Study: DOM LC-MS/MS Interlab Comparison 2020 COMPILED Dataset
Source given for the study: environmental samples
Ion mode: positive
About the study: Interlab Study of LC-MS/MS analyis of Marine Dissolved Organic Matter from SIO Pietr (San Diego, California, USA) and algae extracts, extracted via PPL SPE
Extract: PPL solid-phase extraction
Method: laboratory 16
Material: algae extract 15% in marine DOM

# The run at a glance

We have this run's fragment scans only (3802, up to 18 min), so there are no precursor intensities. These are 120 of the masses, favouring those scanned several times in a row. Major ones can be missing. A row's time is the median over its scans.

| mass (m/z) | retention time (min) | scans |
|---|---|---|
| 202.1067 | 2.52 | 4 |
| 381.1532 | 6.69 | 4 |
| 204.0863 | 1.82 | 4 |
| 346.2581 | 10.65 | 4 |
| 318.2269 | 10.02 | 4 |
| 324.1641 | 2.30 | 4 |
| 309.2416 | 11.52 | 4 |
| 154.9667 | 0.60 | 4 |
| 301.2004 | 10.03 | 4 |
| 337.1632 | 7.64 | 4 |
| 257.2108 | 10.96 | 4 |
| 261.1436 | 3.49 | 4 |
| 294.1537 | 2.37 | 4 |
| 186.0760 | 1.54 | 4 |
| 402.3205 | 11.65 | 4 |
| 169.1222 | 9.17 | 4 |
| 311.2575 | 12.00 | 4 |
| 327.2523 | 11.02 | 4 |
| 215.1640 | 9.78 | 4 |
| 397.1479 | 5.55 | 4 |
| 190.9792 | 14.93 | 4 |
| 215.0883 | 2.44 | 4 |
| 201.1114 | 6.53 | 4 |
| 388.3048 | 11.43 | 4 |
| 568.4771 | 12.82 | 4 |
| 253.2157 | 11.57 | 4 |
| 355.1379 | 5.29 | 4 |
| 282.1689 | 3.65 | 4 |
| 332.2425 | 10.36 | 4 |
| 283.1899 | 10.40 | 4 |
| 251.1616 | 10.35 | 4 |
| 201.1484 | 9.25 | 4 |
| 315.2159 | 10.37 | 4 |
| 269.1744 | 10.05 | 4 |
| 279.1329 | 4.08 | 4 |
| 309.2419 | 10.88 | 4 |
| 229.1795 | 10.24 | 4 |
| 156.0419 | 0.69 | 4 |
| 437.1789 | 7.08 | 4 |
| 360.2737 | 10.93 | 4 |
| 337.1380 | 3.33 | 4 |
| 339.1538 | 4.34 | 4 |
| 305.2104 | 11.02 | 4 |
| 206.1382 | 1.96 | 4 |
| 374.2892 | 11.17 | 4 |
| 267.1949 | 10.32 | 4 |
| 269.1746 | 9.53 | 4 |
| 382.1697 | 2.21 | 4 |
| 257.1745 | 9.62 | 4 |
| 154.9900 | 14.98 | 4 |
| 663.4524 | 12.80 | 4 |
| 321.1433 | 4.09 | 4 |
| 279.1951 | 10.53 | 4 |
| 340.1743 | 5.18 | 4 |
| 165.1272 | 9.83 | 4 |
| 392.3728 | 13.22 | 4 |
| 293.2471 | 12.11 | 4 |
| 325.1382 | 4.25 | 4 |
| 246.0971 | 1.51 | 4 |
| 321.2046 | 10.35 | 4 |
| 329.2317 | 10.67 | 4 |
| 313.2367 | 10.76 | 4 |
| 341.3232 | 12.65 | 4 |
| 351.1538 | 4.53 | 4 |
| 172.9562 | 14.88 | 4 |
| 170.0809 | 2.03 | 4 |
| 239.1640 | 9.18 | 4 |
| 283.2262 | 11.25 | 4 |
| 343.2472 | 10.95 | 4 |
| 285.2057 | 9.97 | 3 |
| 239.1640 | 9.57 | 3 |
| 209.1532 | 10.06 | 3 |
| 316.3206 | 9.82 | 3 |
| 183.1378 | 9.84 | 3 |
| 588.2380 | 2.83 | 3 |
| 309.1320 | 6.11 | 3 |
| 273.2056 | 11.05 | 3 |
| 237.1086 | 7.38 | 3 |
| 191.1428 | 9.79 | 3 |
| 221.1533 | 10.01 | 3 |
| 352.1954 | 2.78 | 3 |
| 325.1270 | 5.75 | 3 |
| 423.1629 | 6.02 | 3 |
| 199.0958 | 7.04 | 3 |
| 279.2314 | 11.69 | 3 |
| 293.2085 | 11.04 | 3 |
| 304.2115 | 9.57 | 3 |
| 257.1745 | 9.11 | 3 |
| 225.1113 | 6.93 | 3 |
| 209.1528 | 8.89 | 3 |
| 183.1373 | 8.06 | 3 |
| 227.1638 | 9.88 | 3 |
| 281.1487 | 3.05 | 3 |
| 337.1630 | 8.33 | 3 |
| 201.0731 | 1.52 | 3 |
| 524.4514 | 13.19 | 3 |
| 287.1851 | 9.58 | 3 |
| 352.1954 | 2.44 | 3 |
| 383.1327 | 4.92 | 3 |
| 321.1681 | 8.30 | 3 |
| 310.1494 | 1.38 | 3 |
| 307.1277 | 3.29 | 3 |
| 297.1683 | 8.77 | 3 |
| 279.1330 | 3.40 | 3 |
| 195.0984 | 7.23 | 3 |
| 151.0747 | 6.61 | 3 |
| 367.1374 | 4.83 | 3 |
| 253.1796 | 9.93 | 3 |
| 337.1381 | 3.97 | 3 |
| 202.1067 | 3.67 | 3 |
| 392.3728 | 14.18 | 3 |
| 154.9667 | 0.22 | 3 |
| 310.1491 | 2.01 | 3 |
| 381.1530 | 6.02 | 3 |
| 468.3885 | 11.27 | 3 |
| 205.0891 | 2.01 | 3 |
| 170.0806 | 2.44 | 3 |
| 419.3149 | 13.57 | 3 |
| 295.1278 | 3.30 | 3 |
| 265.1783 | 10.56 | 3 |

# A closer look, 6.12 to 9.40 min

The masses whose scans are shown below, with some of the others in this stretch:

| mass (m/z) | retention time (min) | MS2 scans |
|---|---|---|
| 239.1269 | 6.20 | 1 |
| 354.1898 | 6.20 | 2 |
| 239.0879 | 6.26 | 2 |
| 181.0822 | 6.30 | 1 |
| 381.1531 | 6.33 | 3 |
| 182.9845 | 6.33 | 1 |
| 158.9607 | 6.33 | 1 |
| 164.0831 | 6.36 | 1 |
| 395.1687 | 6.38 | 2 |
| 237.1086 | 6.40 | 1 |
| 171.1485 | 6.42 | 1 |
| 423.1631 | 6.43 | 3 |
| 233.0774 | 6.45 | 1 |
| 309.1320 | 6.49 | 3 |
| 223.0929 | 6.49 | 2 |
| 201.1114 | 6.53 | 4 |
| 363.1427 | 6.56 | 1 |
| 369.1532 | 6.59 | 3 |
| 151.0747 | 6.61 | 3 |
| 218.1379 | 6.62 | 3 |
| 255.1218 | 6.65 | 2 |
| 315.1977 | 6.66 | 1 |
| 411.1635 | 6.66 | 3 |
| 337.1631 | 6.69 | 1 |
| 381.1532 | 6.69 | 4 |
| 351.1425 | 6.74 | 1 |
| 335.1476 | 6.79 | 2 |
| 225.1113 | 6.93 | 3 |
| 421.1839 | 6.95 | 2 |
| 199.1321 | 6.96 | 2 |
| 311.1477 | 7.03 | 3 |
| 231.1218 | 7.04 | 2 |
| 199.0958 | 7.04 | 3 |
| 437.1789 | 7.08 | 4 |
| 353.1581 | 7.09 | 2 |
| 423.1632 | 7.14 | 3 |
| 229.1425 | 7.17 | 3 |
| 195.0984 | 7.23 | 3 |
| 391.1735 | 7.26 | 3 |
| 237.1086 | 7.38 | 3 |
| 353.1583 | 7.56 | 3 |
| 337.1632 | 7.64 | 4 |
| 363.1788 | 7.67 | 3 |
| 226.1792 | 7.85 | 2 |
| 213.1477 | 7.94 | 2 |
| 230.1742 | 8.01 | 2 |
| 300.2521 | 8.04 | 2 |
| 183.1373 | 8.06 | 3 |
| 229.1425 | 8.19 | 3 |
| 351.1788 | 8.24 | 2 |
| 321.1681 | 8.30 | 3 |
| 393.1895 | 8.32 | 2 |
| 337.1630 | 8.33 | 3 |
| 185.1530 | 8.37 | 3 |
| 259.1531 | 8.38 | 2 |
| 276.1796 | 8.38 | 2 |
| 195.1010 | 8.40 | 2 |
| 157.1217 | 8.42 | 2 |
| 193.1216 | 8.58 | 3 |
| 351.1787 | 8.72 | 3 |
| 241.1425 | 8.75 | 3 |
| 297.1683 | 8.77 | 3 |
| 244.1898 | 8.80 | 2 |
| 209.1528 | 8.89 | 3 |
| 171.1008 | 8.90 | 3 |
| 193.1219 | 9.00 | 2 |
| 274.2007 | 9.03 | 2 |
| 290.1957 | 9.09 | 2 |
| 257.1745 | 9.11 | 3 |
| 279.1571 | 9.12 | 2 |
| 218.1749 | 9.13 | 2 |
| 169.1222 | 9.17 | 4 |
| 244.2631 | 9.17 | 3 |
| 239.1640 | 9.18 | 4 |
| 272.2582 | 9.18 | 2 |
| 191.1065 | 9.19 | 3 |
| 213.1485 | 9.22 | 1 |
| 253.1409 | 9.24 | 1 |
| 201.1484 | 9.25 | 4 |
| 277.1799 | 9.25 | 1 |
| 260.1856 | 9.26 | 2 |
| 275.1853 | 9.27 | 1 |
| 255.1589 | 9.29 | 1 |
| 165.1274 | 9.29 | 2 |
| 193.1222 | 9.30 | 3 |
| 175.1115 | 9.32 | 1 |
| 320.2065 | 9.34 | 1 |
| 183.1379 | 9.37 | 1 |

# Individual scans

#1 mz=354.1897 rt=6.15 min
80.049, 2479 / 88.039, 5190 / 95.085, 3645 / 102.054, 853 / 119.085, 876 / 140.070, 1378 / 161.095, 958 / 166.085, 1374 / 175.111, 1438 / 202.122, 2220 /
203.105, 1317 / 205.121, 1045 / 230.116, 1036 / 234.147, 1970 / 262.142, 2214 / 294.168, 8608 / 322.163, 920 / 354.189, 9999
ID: C18H28NO6+; most likely C18H27NO6 as [M+H]+. No structure assigned.
Possible structures for C18H27NO6 [M+H]+ (probability):
- COC(=O)CC1C(C(C)=CC=CC(C)C(=O)OC)CNC1C(=O)OC (in silico) 0.14
- none of these 0.86
Peaks:
- 80.049 C5H6N+
- 88.039 C3H6NO2+
- 95.085 C7H11+
- 102.054 C4H8NO2+
- 119.085 C9H11+
- 140.070 C7H10NO2+
- 161.095 C11H13O+
- 166.085 C9H12NO2+
- 175.111 C12H15O+
- 202.122 C13H16NO+
- 203.105 C13H15O2+
- 205.121 C13H17O2+
- 234.147 C14H20NO2+
- 262.142 C15H20NO3+
- 294.168 C16H24NO4+
- 322.163 C17H24NO5+
- 354.189 C18H28NO6+ precursor

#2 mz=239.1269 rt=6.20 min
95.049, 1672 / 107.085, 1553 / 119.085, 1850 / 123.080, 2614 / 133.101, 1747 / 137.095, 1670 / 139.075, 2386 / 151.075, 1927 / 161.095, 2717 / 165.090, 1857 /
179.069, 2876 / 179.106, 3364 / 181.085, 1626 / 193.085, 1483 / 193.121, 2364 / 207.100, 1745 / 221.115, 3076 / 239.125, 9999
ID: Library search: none. Formula: undetermined. Losses from the precursor: H2O to 221.115, CH4O to 207.100, CH2O2 to 193.121, C2H4O2 to 179.106. Fragments with one fitting formula: 133.101 C10H13+, 119.085 C9H11+, 107.085 C8H11+.

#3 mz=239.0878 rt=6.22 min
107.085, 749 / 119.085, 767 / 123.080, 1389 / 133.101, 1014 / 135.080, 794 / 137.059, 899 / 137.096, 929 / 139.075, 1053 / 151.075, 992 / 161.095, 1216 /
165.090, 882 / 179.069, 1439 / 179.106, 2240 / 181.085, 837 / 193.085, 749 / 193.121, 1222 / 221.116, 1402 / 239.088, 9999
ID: Ion formula C10H16NaO5+; adduct and structure open. This ion alone may not settle the call.
Peaks:
- 107.085 C8H11+
- 119.085 C9H11+
- 123.080 C8H11O+
- 135.080 C9H11O+
- 137.059 C8H9O2+
- 137.096 C9H13O+
- 139.075 C8H11O2+
- 151.075 C9H11O2+
- 165.090 C10H13O2+
- 179.069 C10H11O3+
- 181.085 C10H13O3+
- 239.088 C10H16NaO5+ precursor

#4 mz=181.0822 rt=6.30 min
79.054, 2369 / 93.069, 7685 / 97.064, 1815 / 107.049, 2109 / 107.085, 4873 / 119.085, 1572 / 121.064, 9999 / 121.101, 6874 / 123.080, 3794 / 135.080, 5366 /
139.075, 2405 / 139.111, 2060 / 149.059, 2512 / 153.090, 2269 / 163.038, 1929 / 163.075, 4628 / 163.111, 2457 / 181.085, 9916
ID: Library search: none. Formula: undetermined.

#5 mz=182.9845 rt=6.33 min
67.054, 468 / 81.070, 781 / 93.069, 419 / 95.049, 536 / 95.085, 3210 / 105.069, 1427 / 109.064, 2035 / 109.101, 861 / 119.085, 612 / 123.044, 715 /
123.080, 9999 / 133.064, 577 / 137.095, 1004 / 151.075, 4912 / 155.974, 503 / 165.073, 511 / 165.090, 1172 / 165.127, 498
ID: Likely iron adduct ion: FeC5H7N2O2+. A better scan would help confirm this.

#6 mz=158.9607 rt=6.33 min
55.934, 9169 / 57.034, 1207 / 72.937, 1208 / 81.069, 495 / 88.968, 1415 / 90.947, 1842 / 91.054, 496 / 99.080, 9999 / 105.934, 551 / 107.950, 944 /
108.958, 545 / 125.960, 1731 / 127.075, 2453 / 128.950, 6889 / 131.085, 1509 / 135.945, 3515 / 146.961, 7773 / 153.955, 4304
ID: Reads as inorganic or metal-containing ion.

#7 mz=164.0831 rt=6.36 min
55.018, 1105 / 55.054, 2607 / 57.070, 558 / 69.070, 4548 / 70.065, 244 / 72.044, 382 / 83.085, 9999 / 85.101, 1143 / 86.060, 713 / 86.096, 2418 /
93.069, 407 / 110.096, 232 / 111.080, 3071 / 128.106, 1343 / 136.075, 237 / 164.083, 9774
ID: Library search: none. Formula: undetermined. Losses from the precursor: HCl to 128.106. Fragments with one fitting formula: 86.096 C5H12N+, 86.060 C4H8NO+, 85.101 C6H13+, 83.085 C6H11+, 69.070 C5H9+, 57.070 C4H9+, 55.054 C4H7+, 55.018 C3H3O+. Commonly read as 86.096 (leucine or isoleucine immonium), though other structures fit.

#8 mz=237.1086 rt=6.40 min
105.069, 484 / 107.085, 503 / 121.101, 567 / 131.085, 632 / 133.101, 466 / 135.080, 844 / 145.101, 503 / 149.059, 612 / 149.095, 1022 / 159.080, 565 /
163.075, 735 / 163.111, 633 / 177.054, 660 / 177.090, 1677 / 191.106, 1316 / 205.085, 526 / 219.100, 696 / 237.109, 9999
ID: Best ion formula, uncertain: C11H18NaO4+.
Peaks:
- 105.069 C8H9+
- 107.085 C8H11+
- 121.101 C9H13+
- 131.085 C10H11+
- 133.101 C10H13+
- 135.080 C9H11O+
- 145.101 C11H13+
- 149.059 C9H9O2+
- 149.095 C10H13O+
- 159.080 C11H11O+
- 163.075 C10H11O2+
- 163.111 C11H15O+
- 177.090 C11H13O2+
- 237.109 C11H18NaO4+ precursor

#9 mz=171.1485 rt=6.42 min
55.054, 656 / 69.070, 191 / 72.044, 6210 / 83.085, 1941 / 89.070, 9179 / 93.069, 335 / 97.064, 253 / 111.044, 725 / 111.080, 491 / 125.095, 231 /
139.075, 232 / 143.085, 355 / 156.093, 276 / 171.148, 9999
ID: [M+H]+ of C9H18N2O; a weak lead is 3-Cyclohexyl-1,1-dimethylurea, CN(C)C(=O)NC1CCCCC1 or something close to it.
Possible structures for C9H18N2O [M+H]+ (probability):
- 3-Cyclohexyl-1,1-dimethylurea, CN(C)C(=O)NC1CCCCC1 0.33
- none of these 0.67
Peaks:
- 55.054 C4H7+
- 72.044 C3H6NO+
- 83.085 C6H11+
- 89.070 C3H9N2O+
- 111.080 C7H11O+
- 171.148 C9H19N2O+ precursor

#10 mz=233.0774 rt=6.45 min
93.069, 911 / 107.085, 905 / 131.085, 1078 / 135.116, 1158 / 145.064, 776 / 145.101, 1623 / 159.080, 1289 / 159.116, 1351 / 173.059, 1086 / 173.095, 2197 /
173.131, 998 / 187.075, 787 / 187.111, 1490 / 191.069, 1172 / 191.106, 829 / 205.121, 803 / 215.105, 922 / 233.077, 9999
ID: C11H14NaO4+; most likely C11H14O4 as [M+Na]+. No structure assigned.
Peaks:
- 93.069 C7H9+
- 107.085 C8H11+
- 131.085 C10H11+
- 145.064 C10H9O+
- 159.080 C11H11O+
- 173.059 C11H9O2+
- 191.069 C11H11O3+
- 233.077 C11H14NaO4+ precursor

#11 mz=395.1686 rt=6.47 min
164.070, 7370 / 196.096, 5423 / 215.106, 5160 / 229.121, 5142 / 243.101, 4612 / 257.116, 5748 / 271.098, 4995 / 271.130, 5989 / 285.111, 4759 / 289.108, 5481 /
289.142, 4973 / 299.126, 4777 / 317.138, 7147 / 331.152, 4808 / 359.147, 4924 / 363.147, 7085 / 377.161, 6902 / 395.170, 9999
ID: C20H27O8+; most likely C20H26O8 as [M+H]+. No structure assigned.
Peaks:
- 215.106 C14H15O2+
- 229.121 C15H17O2+
- 243.101 C15H15O3+
- 257.116 C16H17O3+
- 285.111 C17H17O4+
- 289.142 C17H21O4+
- 299.126 C18H19O4+
- 317.138 C18H21O5+
- 331.152 C19H23O5+
- 359.147 C20H23O6+
- 395.170 C20H27O8+ precursor

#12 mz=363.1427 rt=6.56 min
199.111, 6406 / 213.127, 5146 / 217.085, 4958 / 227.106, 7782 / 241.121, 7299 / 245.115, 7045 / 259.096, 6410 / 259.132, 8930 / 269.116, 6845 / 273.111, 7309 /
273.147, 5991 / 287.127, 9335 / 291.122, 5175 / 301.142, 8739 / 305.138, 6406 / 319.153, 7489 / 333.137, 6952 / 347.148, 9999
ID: Ion formula C19H23O7+; adduct and structure open.
Peaks:
- 199.111 C14H15O+
- 213.127 C15H17O+
- 217.085 C13H13O3+
- 227.106 C15H15O2+
- 241.121 C16H17O2+
- 259.096 C15H15O4+
- 259.132 C16H19O3+
- 269.116 C17H17O3+
- 273.111 C16H17O4+
- 273.147 C17H21O3+
- 287.127 C17H19O4+
- 291.122 C16H19O5+
- 301.142 C18H21O4+
- 305.138 C17H21O5+
- 319.153 C18H23O5+

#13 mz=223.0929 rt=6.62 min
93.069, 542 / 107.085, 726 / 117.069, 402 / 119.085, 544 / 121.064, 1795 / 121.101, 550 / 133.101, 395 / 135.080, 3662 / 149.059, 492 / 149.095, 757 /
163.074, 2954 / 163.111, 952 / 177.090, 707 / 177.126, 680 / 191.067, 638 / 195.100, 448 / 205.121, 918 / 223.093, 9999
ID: C10H16NaO4+; most likely C10H16O4 as [M+Na]+. No structure assigned.
Possible structures for C10H16O4 [M+Na]+ (probability):
- Camphoric acid, CC1(C(=O)O)CCC(C(=O)O)C1(C)C 0.10
- none of these 0.90
Peaks:
- 93.069 C7H9+
- 107.085 C8H11+
- 117.069 C9H9+
- 119.085 C9H11+
- 121.064 C8H9O+
- 121.101 C9H13+
- 135.080 C9H11O+
- 149.059 C9H9O2+
- 149.095 C10H13O+
- 163.074 C10H11O2+
- 191.067 C9H12NaO3+
- 223.093 C10H16NaO4+ precursor

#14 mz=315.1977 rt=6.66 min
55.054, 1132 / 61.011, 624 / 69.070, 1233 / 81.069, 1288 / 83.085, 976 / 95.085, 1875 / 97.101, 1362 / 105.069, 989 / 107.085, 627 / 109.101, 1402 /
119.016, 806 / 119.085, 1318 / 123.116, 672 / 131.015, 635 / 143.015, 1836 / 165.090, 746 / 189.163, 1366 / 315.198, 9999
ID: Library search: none. Ranked ion formulas (unconfirmed): C17H31O3S+ 0.36. Fragments with one fitting formula: 123.116 C9H15+, 109.101 C8H13+, 107.085 C8H11+, 105.069 C8H9+, 97.101 C7H13+, 95.085 C7H11+, 83.085 C6H11+, 81.069 C6H9+, 69.070 C5H9+, 55.054 C4H7+.

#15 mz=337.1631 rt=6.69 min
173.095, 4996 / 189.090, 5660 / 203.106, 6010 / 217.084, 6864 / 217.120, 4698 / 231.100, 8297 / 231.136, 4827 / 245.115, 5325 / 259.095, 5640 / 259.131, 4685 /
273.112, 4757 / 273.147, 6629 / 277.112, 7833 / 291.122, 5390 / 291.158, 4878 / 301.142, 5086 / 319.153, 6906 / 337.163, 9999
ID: C18H25O6+; most likely C18H24O6 as [M+H]+. No structure assigned.
Peaks:
- 173.095 C12H13O+
- 189.090 C12H13O2+
- 203.106 C13H15O2+
- 259.095 C15H15O4+
- 259.131 C16H19O3+
- 273.112 C16H17O4+
- 273.147 C17H21O3+
- 291.122 C16H19O5+
- 291.158 C17H23O4+
- 301.142 C18H21O4+
- 319.153 C18H23O5+
- 337.163 C18H25O6+ precursor

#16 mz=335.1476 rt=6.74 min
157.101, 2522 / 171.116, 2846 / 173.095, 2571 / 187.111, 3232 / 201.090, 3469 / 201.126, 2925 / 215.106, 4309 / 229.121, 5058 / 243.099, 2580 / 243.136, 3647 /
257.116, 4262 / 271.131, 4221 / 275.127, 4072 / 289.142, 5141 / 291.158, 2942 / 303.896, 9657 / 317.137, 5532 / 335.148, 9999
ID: Best ion formula, uncertain: C18H23O6+.
Peaks:
- 157.101 C12H13+
- 171.116 C13H15+
- 173.095 C12H13O+
- 187.111 C13H15O+
- 201.090 C13H13O2+
- 201.126 C14H17O+
- 215.106 C14H15O2+
- 229.121 C15H17O2+
- 243.136 C16H19O2+
- 257.116 C16H17O3+
- 271.131 C17H19O3+
- 275.127 C16H19O4+
- 289.142 C17H21O4+
- 291.158 C17H23O4+
- 317.137 C18H21O5+
- 335.148 C18H23O6+ precursor

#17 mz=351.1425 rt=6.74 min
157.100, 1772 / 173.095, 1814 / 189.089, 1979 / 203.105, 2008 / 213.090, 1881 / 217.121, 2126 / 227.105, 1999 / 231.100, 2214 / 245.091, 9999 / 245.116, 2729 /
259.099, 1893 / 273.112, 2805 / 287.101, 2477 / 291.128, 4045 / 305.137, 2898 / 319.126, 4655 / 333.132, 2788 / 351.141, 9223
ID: C18H23O7+; most likely C18H22O7 as [M+H]+. No structure assigned.
Peaks:
- 157.100 C12H13+
- 173.095 C12H13O+
- 203.105 C13H15O2+
- 213.090 C14H13O2+
- 217.121 C14H17O2+
- 231.100 C14H15O3+
- 245.116 C15H17O3+
- 273.112 C16H17O4+
- 305.137 C17H21O5+
- 333.132 C18H21O6+
- 351.141 C18H23O7+ precursor

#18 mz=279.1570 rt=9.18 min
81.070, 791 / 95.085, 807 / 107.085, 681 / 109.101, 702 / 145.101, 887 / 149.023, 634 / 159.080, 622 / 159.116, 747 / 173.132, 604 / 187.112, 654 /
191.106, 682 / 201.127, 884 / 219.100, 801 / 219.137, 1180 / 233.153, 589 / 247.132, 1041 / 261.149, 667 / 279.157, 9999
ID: Ion formula C16H23O4+; adduct and structure open.
Peaks:
- 81.070 C6H9+
- 95.085 C7H11+
- 107.085 C8H11+
- 109.101 C8H13+
- 145.101 C11H13+
- 149.023 C8H5O3+
- 159.080 C11H11O+
- 159.116 C12H15+
- 173.132 C13H17+
- 187.112 C13H15O+
- 191.106 C12H15O2+
- 201.127 C14H17O+
- 219.100 C13H15O3+
- 219.137 C14H19O2+
- 233.153 C15H21O2+
- 247.132 C15H19O3+
- 261.149 C16H21O3+
- 279.157 C16H23O4+ precursor

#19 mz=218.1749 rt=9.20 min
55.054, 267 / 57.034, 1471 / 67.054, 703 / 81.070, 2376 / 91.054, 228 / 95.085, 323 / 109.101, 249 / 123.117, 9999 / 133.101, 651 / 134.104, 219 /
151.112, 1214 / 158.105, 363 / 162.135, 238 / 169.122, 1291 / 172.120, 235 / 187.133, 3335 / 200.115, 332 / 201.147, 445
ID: C11H24NO3+; most likely C11H20O3 as [M+NH4]+. No structure assigned.
Peaks:
- 57.034 C3H5O+
- 67.054 C5H7+
- 81.070 C6H9+
- 123.117 C9H15+
- 133.101 C10H13+
- 151.112 C10H15O+
- 169.122 C10H17O2+
- 187.133 C10H19O3+
- 201.147 C11H21O3+

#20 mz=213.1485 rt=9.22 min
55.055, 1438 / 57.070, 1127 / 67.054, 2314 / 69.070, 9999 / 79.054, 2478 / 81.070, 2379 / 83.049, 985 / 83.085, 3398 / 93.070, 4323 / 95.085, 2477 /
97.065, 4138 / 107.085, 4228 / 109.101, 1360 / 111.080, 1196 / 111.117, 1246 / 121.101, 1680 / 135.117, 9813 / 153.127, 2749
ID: Ion formula C12H21O3+; adduct and structure open.
Peaks:
- 55.055 C4H7+
- 57.070 C4H9+
- 67.054 C5H7+
- 69.070 C5H9+
- 79.054 C6H7+
- 81.070 C6H9+
- 83.049 C5H7O+
- 83.085 C6H11+
- 93.070 C7H9+
- 95.085 C7H11+
- 97.065 C6H9O+
- 107.085 C8H11+
- 109.101 C8H13+
- 111.080 C7H11O+
- 111.117 C8H15+
- 121.101 C9H13+
- 135.117 C10H15+
- 153.127 C10H17O+

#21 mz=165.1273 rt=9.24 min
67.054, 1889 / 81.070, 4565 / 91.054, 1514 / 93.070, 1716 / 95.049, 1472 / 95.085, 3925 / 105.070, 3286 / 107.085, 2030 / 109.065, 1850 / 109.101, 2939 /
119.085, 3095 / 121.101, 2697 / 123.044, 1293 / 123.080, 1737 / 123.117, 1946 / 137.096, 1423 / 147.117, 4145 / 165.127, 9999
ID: Ion formula C11H17O+; adduct and structure open.
Peaks:
- 67.054 C5H7+
- 81.070 C6H9+
- 91.054 C7H7+
- 93.070 C7H9+
- 95.049 C6H7O+
- 95.085 C7H11+
- 105.070 C8H9+
- 107.085 C8H11+
- 109.065 C7H9O+
- 109.101 C8H13+
- 119.085 C9H11+
- 121.101 C9H13+
- 123.080 C8H11O+
- 123.117 C9H15+
- 137.096 C9H13O+
- 147.117 C11H15+
- 165.127 C11H17O+ precursor

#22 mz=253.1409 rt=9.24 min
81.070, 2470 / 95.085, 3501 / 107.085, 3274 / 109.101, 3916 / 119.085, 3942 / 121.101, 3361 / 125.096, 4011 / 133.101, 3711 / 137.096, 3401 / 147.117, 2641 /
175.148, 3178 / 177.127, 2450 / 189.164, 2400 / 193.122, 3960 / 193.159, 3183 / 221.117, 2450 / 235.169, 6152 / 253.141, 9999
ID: Ion formula C12H22NaO4+; adduct and structure open. This ion alone may not settle the call.
Peaks:
- 81.070 C6H9+
- 95.085 C7H11+
- 107.085 C8H11+
- 109.101 C8H13+
- 119.085 C9H11+
- 121.101 C9H13+
- 125.096 C8H13O+
- 133.101 C10H13+
- 137.096 C9H13O+
- 147.117 C11H15+
- 177.127 C12H17O+
- 193.122 C12H17O2+
- 253.141 C12H22NaO4+ precursor

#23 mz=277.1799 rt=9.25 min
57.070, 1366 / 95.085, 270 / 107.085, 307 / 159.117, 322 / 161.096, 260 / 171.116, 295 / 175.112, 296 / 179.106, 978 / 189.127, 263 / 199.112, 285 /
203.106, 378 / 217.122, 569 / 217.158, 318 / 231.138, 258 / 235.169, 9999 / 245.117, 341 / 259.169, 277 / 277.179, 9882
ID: Ion formula C17H25O3+; adduct and structure open.
Peaks:
- 57.070 C4H9+
- 179.106 C11H15O2+
- 217.122 C14H17O2+
- 235.169 C15H23O2+
- 277.179 C17H25O3+ precursor

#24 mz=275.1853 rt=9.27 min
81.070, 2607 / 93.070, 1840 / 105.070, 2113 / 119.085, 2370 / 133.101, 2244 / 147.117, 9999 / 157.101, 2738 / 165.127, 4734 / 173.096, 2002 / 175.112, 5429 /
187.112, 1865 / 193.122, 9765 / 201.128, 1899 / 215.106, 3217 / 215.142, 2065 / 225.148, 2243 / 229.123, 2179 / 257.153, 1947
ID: C14H27O5+; most likely C14H26O5 as [M+H]+. No structure assigned.
Peaks:
- 81.070 C6H9+
- 93.070 C7H9+
- 105.070 C8H9+
- 119.085 C9H11+
- 133.101 C10H13+
- 147.117 C11H15+
- 157.101 C12H13+
- 165.127 C11H17O+
- 173.096 C12H13O+
- 175.112 C12H15O+
- 187.112 C13H15O+
- 193.122 C12H17O2+
- 225.148 C13H21O3+

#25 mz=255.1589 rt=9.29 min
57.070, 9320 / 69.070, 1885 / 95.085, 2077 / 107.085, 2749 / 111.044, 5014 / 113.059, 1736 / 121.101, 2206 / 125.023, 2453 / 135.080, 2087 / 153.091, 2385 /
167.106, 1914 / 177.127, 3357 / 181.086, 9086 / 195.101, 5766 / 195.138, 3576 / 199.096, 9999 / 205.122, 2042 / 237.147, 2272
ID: Ion formula C14H23O4+; adduct and structure open.
Peaks:
- 57.070 C4H9+
- 69.070 C5H9+
- 95.085 C7H11+
- 107.085 C8H11+
- 111.044 C6H7O2+
- 113.059 C6H9O2+
- 121.101 C9H13+
- 125.023 C6H5O3+
- 135.080 C9H11O+
- 153.091 C9H13O2+
- 167.106 C10H15O2+
- 177.127 C12H17O+
- 181.086 C10H13O3+
- 195.101 C11H15O3+
- 195.138 C12H19O2+
- 199.096 C10H15O4+
- 205.122 C13H17O2+
- 237.147 C14H21O3+

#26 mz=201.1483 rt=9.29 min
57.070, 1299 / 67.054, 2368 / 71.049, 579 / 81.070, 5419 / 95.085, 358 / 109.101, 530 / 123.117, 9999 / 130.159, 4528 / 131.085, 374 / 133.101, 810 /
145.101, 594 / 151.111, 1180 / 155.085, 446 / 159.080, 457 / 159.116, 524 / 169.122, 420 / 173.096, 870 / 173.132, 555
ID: C11H21O3+; most likely C11H20O3 as [M+H]+. No structure assigned.
Peaks:
- 57.070 C4H9+
- 67.054 C5H7+
- 71.049 C4H7O+
- 81.070 C6H9+
- 109.101 C8H13+
- 123.117 C9H15+
- 133.101 C10H13+
- 151.111 C10H15O+
- 169.122 C10H17O2+

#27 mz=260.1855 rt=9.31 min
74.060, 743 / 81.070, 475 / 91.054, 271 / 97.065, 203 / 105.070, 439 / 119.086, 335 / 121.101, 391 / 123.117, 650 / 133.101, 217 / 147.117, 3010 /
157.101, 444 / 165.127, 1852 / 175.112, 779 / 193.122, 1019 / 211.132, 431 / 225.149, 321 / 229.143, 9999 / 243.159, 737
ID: Ion formula C13H26NO4+; adduct and structure open.
Peaks:
- 81.070 C6H9+
- 105.070 C8H9+
- 123.117 C9H15+
- 147.117 C11H15+
- 157.101 C12H13+
- 165.127 C11H17O+
- 175.112 C12H15O+
- 193.122 C12H17O2+
- 211.132 C12H19O3+
- 229.143 C12H21O4+
- 243.159 C13H23O4+

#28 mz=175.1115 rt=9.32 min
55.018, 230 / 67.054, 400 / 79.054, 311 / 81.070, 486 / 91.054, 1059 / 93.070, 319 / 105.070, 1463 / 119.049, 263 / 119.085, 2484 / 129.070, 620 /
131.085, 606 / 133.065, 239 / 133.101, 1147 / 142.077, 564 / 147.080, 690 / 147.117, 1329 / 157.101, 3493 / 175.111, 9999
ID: Ion formula C12H15O+; adduct and structure open. Possibly formed in the source.
Peaks:
- 55.018 C3H3O+
- 67.054 C5H7+
- 79.054 C6H7+
- 81.070 C6H9+
- 91.054 C7H7+
- 93.070 C7H9+
- 105.070 C8H9+
- 119.049 C8H7O+
- 119.085 C9H11+
- 129.070 C10H9+
- 131.085 C10H11+
- 133.065 C9H9O+
- 133.101 C10H13+
- 142.077 C11H10+•
- 147.080 C10H11O+
- 147.117 C11H15+
- 157.101 C12H13+
- 175.111 C12H15O+ precursor

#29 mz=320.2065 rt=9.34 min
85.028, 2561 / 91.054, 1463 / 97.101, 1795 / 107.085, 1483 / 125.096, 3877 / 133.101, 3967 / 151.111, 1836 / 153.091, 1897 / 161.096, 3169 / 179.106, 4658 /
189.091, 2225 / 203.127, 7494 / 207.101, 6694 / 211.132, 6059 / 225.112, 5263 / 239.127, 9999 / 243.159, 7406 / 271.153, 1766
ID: C15H30NO6+; most likely C15H26O6 as [M+NH4]+. No structure assigned.
Peaks:
- 85.028 C4H5O2+
- 91.054 C7H7+
- 97.101 C7H13+
- 107.085 C8H11+
- 125.096 C8H13O+
- 133.101 C10H13+
- 151.111 C10H15O+
- 153.091 C9H13O2+
- 161.096 C11H13O+
- 189.091 C12H13O2+
- 203.127 C10H19O4+
- 207.101 C12H15O3+
- 211.132 C12H19O3+
- 225.112 C12H17O4+
- 239.127 C13H19O4+
- 243.159 C13H23O4+
- 271.153 C14H23O5+

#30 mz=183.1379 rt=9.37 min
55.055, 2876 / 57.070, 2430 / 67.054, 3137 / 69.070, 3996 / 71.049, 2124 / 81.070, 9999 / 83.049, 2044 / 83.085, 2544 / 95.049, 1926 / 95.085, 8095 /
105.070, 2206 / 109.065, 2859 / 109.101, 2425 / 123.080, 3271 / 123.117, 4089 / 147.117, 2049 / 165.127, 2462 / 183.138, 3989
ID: Ion formula C11H19O2+; adduct and structure open.
Peaks:
- 55.055 C4H7+
- 57.070 C4H9+
- 67.054 C5H7+
- 69.070 C5H9+
- 71.049 C4H7O+
- 81.070 C6H9+
- 83.049 C5H7O+
- 83.085 C6H11+
- 95.049 C6H7O+
- 95.085 C7H11+
- 105.070 C8H9+
- 109.065 C7H9O+
- 109.101 C8H13+
- 123.080 C8H11O+
- 123.117 C9H15+
- 147.117 C11H15+
- 165.127 C11H17O+
- 183.138 C11H19O2+ precursor

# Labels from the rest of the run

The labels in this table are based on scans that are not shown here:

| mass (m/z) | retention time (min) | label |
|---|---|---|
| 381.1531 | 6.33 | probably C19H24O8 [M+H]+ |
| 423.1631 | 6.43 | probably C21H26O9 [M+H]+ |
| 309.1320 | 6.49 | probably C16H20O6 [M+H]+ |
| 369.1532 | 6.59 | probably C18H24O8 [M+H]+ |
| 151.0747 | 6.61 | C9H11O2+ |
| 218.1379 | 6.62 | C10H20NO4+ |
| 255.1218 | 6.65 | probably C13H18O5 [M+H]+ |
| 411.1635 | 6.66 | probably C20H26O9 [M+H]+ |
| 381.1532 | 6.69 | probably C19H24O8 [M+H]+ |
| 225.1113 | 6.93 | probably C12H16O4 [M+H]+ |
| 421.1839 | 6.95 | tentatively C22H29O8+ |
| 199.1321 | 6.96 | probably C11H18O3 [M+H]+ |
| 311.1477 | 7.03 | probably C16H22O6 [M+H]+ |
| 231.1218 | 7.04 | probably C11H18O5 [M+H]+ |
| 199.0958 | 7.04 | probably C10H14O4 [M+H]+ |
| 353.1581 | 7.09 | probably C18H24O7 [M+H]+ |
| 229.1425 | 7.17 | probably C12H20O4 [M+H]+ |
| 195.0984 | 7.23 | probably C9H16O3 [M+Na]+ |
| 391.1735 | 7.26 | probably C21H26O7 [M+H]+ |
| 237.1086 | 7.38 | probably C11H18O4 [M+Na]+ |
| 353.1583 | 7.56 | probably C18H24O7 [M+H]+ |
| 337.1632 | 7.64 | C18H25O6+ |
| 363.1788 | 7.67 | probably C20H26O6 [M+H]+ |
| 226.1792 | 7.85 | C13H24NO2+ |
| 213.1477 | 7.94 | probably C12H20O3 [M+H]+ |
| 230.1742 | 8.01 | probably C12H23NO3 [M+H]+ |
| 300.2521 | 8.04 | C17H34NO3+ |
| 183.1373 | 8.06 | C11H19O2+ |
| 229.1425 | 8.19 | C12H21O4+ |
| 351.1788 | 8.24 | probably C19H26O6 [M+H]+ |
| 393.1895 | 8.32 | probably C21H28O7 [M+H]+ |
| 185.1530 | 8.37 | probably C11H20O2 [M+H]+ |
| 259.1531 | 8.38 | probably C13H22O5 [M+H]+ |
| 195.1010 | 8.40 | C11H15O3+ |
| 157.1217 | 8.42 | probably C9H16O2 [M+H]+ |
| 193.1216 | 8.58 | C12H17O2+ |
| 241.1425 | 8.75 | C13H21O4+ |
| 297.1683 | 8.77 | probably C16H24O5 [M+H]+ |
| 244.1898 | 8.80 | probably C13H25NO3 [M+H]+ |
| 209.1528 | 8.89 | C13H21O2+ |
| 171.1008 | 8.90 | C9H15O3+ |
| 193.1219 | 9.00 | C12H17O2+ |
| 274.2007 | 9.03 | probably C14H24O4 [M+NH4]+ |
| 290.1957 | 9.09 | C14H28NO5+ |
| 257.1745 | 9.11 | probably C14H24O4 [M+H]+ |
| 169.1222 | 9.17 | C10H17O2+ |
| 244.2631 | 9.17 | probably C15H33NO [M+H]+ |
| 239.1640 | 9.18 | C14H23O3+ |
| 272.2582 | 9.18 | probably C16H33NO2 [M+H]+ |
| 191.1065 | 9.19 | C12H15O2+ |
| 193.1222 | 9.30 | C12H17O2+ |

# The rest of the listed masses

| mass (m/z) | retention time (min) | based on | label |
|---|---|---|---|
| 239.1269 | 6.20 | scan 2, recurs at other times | not assigned (perhaps background, or a peak's tail) |
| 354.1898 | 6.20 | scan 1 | probably C18H27NO6 [M+H]+ |
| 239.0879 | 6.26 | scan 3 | probably C10H16NaO5+ |
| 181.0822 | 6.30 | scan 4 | not assigned |
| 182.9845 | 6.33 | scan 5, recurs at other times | probably an iron adduct ion (perhaps background, or a peak's tail) |
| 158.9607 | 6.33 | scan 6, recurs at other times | probably an inorganic or metal-containing ion (perhaps background, or a peak's tail) |
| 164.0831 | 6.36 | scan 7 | not assigned |
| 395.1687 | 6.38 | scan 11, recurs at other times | probably C20H26O8 [M+H]+ (perhaps background, or a peak's tail) |
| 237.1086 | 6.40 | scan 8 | tentatively C11H18NaO4+ |
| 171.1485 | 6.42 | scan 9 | tentatively 3-Cyclohexyl-1,1-dimethylurea or an isomer, C9H18N2O [M+H]+ |
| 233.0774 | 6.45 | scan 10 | probably C11H14O4 [M+Na]+ |
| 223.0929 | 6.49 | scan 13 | probably C10H16O4 [M+Na]+ |
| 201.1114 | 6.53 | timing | probably [M+H]+ of the molecule that gives 223.0929 (C10H16O4) |
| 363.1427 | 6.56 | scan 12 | C19H23O7+ |
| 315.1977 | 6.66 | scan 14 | not assigned |
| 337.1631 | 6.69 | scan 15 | probably C18H24O6 [M+H]+ |
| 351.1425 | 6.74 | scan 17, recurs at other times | probably C18H22O7 [M+H]+ (perhaps background, or a peak's tail) |
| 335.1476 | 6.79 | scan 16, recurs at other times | tentatively C18H23O6+ (perhaps background, or a peak's tail) |
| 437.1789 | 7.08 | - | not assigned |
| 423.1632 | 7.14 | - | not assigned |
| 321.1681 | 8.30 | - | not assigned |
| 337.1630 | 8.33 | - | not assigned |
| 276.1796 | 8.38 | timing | probably [M+NH4]+ of the molecule that gives 259.1531 (C13H22O5) |
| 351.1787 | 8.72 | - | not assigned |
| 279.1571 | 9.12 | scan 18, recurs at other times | C16H23O4+ (perhaps background, or a peak's tail) |
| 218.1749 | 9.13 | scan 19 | probably C11H20O3 [M+NH4]+ |
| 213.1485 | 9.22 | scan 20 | C12H21O3+ |
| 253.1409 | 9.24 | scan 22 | probably C12H22NaO4+ |
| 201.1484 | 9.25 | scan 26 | probably C11H20O3 [M+H]+ |
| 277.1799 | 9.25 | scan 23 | C17H25O3+ |
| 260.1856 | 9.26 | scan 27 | C13H26NO4+ |
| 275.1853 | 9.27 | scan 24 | probably C14H26O5 [M+H]+ |
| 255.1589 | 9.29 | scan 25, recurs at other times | C14H23O4+ (perhaps background, or a peak's tail) |
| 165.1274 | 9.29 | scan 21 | C11H17O+ |
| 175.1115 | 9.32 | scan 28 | C12H15O+ |
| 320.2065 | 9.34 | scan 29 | probably C15H26O6 [M+NH4]+ |
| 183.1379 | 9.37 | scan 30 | C11H19O2+ |

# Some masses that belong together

- At 6.49 min, 2 masses probably come from one molecule, C10H16O4: 223.0929 [M+Na]+ and 201.1114 [M+H]+.
- At 8.38 min, 2 masses probably come from one molecule, C13H22O5: 259.1531 [M+H]+ and 276.1796 [M+NH4]+.